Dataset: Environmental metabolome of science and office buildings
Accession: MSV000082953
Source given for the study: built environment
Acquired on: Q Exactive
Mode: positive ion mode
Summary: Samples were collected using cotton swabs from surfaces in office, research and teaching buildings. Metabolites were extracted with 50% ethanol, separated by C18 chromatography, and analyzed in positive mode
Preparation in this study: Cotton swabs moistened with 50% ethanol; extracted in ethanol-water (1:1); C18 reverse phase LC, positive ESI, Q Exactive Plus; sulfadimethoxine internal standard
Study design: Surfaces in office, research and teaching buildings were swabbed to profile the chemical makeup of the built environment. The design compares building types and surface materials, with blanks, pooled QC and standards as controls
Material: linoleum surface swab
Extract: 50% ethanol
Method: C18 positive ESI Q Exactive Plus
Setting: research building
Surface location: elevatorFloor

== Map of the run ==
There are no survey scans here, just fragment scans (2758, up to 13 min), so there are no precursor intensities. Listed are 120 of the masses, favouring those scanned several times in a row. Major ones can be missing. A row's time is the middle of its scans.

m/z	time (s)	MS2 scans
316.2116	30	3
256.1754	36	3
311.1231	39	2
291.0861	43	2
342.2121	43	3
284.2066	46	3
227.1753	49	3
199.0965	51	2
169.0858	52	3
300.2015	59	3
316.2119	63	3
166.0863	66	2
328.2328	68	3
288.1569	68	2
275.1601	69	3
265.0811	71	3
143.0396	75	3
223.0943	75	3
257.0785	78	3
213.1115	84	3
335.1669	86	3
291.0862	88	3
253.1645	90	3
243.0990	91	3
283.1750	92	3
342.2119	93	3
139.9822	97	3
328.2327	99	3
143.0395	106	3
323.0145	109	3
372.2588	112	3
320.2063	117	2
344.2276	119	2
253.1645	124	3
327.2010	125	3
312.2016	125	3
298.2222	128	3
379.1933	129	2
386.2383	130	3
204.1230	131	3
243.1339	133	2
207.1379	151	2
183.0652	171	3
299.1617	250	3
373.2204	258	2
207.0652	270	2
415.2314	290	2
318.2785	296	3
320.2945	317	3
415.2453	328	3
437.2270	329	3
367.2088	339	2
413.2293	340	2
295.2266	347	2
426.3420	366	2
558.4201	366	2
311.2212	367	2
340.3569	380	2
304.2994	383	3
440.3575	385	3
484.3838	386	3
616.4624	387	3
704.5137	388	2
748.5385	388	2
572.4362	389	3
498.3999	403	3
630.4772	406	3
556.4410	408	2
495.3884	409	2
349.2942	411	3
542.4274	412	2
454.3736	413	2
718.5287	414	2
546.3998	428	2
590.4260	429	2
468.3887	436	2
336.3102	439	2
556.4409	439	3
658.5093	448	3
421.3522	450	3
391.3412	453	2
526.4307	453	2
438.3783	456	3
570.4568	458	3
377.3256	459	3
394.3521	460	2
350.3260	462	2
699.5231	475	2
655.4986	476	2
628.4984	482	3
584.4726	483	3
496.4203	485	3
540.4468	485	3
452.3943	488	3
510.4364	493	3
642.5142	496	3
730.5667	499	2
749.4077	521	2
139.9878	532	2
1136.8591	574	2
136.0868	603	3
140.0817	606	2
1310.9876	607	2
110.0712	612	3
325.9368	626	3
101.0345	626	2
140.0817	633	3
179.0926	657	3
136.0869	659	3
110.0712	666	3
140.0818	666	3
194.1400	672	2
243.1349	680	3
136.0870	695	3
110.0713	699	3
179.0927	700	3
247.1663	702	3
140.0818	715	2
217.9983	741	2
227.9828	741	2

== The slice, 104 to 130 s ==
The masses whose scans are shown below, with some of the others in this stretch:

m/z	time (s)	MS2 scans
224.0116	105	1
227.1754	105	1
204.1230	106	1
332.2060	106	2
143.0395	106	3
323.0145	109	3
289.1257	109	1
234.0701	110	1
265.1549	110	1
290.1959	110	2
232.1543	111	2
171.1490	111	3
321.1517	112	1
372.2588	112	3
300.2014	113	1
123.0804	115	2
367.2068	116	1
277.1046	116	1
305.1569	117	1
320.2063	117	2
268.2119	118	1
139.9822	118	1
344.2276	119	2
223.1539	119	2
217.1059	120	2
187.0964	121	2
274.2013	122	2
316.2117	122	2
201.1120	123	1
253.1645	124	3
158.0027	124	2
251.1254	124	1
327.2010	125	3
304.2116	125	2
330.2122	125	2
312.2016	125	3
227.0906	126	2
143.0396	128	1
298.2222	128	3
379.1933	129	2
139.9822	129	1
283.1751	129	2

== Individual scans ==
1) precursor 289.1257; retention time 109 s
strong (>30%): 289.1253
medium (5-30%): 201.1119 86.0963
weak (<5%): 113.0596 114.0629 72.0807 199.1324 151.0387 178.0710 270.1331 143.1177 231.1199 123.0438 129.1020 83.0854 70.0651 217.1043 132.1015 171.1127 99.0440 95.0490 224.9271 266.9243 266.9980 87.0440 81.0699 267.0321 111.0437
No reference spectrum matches. No formula scored well. Small ions: 143.1177 C7H15N2O+, 129.1020 C6H13N2O+, 123.0438 C7H7O2+, 113.0596 C6H9O2+, 86.0963 C5H12N+, 72.0807 C4H10N+. Often a marker: 86.0963 (leucine or isoleucine immonium); isomers are possible.

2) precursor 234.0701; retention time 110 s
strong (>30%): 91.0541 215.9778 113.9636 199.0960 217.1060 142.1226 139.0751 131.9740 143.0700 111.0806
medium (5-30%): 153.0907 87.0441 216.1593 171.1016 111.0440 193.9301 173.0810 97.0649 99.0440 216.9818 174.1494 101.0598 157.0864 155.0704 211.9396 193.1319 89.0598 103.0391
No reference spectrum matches. No formula scored well. Small ions: 91.0541 C7H7+. Often a marker: 91.0541 (benzyl or tropylium); isomers are possible.

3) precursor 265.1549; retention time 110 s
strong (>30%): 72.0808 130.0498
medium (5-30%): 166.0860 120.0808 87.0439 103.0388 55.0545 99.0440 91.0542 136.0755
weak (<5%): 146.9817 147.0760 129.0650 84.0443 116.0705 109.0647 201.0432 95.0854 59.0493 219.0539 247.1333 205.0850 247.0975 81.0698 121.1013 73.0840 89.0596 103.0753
Tentatively Valylphenylalanine, CC(C)C(N)C(=O)NC(Cc1ccccc1)C(=O)O or a related isomer (C14H20N2O3, [M+H]+). Likely class: Carboxylic acids and derivatives.
Assigned peaks: 166.0860 = C9H12NO2+ loss of C5H9NO; 147.0760 = C5H11N2O3+ loss of C9H10; 136.0755 = C8H10NO+ loss of C6H11NO2; 130.0498 = C5H8NO3+ loss of C9H13N; 129.0650 = C5H9N2O2+ loss of C9H12O; 120.0808 = C8H10N+ loss of C6H11NO3; 116.0705 = C5H10NO2+ loss of C9H11NO; 103.0388 = C4H7O3+ loss of C10H14N2; 99.0440 = C5H7O2+ loss of C9H14N2O; 91.0542 = C7H7+ loss of C7H14N2O3; 87.0439 = C4H7O2+ loss of C10H14N2O; 84.0443 = C4H6NO+ loss of C10H15NO2; 72.0808 = C4H10N+ loss of C10H11NO3; 55.0545 = C4H7+

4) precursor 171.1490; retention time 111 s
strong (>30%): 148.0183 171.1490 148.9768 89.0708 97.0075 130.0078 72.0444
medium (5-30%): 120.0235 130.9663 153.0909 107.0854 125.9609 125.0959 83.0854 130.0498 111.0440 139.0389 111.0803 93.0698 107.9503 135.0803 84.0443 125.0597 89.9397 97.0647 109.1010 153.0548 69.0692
Ion formula C9H19N2O+; adduct and structure open. A better scan would help confirm this. Some main peaks are unassigned, so the spectrum may be mixed.

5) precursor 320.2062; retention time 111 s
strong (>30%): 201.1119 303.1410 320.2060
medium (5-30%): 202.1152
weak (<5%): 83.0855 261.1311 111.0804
Likely formula C15H26O6 ([M+NH4]+, ion C15H30NO6+). A better scan would help confirm this.
Assigned peaks: 320.2060 = C15H30NO6+ precursor; 201.1119 = C10H17O4+ loss of C5H13NO2

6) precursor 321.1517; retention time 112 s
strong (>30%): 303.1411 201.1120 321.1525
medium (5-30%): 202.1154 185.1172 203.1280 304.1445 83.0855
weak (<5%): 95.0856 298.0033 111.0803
Best ion formula, uncertain: C12H26NaO8+.
Assigned peaks: 321.1525 = C12H26NaO8+ precursor; 303.1411 = C12H24NaO7+ loss of H2O; 203.1280 = C10H19O4+; 201.1120 = C10H17O4+; 185.1172 = C10H17O3+; 83.0855 = C6H11+

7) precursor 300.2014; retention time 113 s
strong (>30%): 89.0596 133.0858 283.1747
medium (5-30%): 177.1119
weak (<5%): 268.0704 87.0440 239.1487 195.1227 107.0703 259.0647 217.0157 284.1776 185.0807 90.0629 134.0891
[M+NH4]+ of C12H26O7: Hexaethylene glycol, OCCOCCOCCOCCOCCOCCO. Likely class: Organooxygen compounds.
Possible structures for C12H26O7 [M+NH4]+ (probability): Hexaethylene glycol, OCCOCCOCCOCCOCCOCCO, p=0.94; not listed, p=0.06
Assigned peaks: 283.1747 = C12H27O7+ loss of NH3; 89.0596 = C4H9O2+ (piece *CCOCCO)

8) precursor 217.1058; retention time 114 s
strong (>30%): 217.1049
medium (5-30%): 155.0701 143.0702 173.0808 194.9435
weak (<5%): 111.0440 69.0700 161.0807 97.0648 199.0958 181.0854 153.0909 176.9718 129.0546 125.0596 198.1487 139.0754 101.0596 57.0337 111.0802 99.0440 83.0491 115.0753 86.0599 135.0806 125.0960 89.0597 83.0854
Best ion formula, uncertain: C9H14N4NaO+.

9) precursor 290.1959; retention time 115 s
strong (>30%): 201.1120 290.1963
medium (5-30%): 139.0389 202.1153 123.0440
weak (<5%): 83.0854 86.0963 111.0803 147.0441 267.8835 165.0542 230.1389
Best ion formula, uncertain: C14H28NO5+.
Assigned peaks: 290.1963 = C14H28NO5+ precursor; 201.1120 = C10H17O4+ loss of C4H11NO; 139.0389 = C7H7O3+; 123.0440 = C7H7O2+; 83.0854 = C6H11+

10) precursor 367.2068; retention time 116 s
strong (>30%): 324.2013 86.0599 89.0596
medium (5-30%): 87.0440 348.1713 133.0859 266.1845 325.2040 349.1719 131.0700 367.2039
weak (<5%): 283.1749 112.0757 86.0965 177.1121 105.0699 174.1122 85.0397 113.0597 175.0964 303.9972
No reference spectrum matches. Tentative formulas, best first: C15H31N2O8+, score 0.18. Mass differences fit HNCO to 324.2013. Small ions: 131.0700 C6H11O3+, 89.0596 C4H9O2+, 87.0440 C4H7O2+, 86.0599 C4H8NO+. Often a marker: 89.0596 (polyethylene glycol unit); isomers are possible.

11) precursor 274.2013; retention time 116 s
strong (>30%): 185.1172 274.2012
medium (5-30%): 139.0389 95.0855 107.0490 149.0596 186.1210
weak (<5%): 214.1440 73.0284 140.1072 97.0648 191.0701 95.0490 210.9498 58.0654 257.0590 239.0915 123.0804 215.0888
Likely formula C14H24O4 ([M+NH4]+, ion C14H28NO4+). A better scan would help confirm this.
Assigned peaks: 274.2012 = C14H28NO4+ precursor; 214.1440 = C11H20NO3+ loss of C3H8O; 185.1172 = C10H17O3+ loss of C4H11NO; 149.0596 = C9H9O2+; 139.0389 = C7H7O3+; 107.0490 = C7H7O+; 95.0855 = C7H11+ loss of C7H17NO4

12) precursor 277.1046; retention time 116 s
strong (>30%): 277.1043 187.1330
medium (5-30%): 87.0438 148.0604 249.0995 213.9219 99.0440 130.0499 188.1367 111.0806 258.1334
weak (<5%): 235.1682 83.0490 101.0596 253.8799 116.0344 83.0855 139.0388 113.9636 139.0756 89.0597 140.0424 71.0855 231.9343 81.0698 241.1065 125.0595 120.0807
Best ion formula, uncertain: C13H18NaO5+. A better scan would help confirm this.

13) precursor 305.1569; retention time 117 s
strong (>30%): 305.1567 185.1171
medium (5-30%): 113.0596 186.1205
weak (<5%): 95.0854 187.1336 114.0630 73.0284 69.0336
Elutes with scan 7, and the two masses fit one molecule, C12H26O7, as [M+NH4]+ there and [M+Na]+ here. [M+Na]+ of C12H26O7, probably Hexaethylene glycol, OCCOCCOCCOCCOCCOCCO. Likely class: Organooxygen compounds. Another ion of the same compound would help confirm this.
Assigned peaks: 305.1567 = C12H26NaO7+ precursor; 187.1336 = C10H19O3+; 185.1171 = C10H17O3+; 113.0596 = C6H9O2+; 95.0854 = C7H11+

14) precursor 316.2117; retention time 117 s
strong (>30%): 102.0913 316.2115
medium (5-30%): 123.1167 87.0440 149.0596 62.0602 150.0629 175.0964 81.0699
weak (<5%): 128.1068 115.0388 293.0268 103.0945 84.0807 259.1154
Likely formula C16H29NO5 ([M+H]+, ion C16H30NO5+). Likely class: Fatty Acyls.
Possible structures for C16H29NO5 [M+H]+ (probability): COC(=O)CCC(=O)OCCN1C(C)(C)CC(O)CC1(C)C, p=0.11; CC1(C)CC(OC(=O)CCCC(=O)O)CC(C)(C)N1CCO (in silico), p=0.03; COC(=O)CCC(=O)OC1CC(C)(C)N(CCO)C(C)(C)C1 (in silico), p=0.03; not listed, p=0.83
Assigned peaks: 316.2115 = C16H30NO5+ precursor; 175.0964 = C8H15O4+ loss of C8H15NO; 149.0596 = C9H9O2+; 123.1167 = C9H15+ loss of C7H15NO5; 102.0913 = C5H12NO+; 87.0440 = C4H7O2+; 81.0699 = C6H9+; 62.0602 = C2H8NO+

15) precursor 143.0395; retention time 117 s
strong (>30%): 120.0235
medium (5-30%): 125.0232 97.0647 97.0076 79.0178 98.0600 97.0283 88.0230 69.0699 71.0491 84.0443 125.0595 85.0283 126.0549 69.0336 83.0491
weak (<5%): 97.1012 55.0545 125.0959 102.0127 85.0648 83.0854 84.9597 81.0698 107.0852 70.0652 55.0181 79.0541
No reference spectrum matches. No formula scored well. Small ions: 98.0600 C5H8NO+, 97.0647 C6H9O+, 84.0443 C4H6NO+, 83.0491 C5H7O+, 71.0491 C4H7O+, 69.0699 C5H9+, 69.0336 C4H5O+.

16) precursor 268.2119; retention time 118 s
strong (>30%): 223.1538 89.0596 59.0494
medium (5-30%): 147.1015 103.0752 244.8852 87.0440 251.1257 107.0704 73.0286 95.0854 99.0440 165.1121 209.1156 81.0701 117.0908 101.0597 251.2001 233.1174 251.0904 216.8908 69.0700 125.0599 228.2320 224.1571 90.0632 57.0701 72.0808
Likely formula C12H26O5 ([M+NH4]+, ion C12H30NO5+).
Assigned peaks: 223.1538 = C10H23O5+ loss of C2H7N; 165.1121 = C7H17O4+ loss of C5H13NO; 147.1015 = C7H15O3+; 125.0599 = C7H9O2+; 117.0908 = C6H13O2+; 107.0704 = C4H11O3+ loss of C8H19NO2; 103.0752 = C5H11O2+; 101.0597 = C5H9O2+; 99.0440 = C5H7O2+; 95.0854 = C7H11+; 89.0596 = C4H9O2+; 87.0440 = C4H7O2+; 81.0701 = C6H9+; 73.0286 = C3H5O2+; 69.0700 = C5H9+; 59.0494 = C3H7O+; 57.0701 = C4H9+

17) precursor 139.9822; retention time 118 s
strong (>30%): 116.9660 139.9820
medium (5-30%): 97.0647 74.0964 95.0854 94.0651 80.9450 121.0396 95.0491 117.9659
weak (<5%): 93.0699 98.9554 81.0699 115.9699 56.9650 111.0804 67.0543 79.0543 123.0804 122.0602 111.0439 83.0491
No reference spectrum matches. No formula scored well.

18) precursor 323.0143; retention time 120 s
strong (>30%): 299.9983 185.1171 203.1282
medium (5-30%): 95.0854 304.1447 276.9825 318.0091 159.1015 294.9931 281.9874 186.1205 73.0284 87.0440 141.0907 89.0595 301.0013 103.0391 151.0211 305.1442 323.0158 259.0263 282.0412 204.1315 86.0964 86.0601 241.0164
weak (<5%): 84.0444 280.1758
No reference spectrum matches. No formula scored well. Small ions: 103.0391 C4H7O3+, 95.0854 C7H11+, 89.0595 C4H9O2+, 87.0440 C4H7O2+, 86.0964 C5H12N+, 86.0601 C4H8NO+, 73.0284 C3H5O2+.

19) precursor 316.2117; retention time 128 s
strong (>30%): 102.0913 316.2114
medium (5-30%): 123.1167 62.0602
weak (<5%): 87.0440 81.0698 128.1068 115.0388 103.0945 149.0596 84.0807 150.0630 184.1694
Likely formula C16H29NO5 ([M+H]+, ion C16H30NO5+). Likely class: Fatty Acyls.
Possible structures for C16H29NO5 [M+H]+ (probability): COC(=O)CCC(=O)OCCN1C(C)(C)CC(O)CC1(C)C, p=0.11; CC1(C)CC(OC(=O)CCCC(=O)O)CC(C)(C)N1CCO (in silico), p=0.03; COC(=O)CCC(=O)OC1CC(C)(C)N(CCO)C(C)(C)C1 (in silico), p=0.03; not listed, p=0.83
Assigned peaks: 316.2114 = C16H30NO5+ precursor; 128.1068 = C7H14NO+ loss of C9H16O4; 123.1167 = C9H15+ loss of C7H15NO5; 102.0913 = C5H12NO+; 87.0440 = C4H7O2+; 81.0698 = C6H9+; 62.0602 = C2H8NO+

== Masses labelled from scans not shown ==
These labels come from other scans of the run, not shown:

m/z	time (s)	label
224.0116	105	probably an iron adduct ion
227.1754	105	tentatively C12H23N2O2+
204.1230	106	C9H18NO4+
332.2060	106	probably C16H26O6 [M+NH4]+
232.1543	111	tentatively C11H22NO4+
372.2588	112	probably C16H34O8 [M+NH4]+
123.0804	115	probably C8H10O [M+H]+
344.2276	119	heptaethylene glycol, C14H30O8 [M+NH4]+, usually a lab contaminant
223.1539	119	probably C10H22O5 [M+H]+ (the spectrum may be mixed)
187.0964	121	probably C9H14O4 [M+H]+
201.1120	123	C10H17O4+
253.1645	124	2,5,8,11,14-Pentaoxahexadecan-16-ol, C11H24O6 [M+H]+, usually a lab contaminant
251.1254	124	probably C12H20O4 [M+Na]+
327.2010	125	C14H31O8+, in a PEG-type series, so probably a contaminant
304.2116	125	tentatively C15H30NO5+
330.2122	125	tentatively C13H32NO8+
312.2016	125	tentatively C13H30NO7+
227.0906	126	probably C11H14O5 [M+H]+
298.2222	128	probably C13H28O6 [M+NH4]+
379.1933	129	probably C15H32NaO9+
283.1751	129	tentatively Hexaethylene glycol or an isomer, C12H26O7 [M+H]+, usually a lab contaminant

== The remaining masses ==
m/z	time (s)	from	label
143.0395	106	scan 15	unknown
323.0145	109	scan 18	unknown
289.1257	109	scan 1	unknown
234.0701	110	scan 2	unknown
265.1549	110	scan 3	tentatively Valylphenylalanine or an isomer, C14H20N2O3 [M+H]+
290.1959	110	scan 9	tentatively C14H28NO5+
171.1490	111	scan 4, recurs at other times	probably C9H19N2O+ (the spectrum may be mixed) (perhaps background, or a peak's tail)
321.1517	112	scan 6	tentatively C12H26NaO8+
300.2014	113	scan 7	Hexaethylene glycol, C12H26O7 [M+NH4]+, usually a lab contaminant
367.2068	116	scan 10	unknown
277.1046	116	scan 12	tentatively C13H18NaO5+
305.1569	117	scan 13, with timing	probably [M+Na]+ of the molecule that gives 300.2014 (Hexaethylene glycol), usually a lab contaminant
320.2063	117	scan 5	probably C15H26O6 [M+NH4]+
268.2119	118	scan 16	probably C12H26O5 [M+NH4]+
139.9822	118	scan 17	unknown
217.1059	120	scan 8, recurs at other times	tentatively C9H14N4NaO+ (perhaps background, or a peak's tail)
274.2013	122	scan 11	probably C14H24O4 [M+NH4]+
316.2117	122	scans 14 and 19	probably C16H29NO5 [M+H]+
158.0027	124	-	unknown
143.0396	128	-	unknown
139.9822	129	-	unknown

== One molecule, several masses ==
- At 113 s, 2 masses probably come from one molecule, Hexaethylene glycol (C12H26O7), usually a lab contaminant: 300.2014 [M+NH4]+ and 305.1569 [M+Na]+.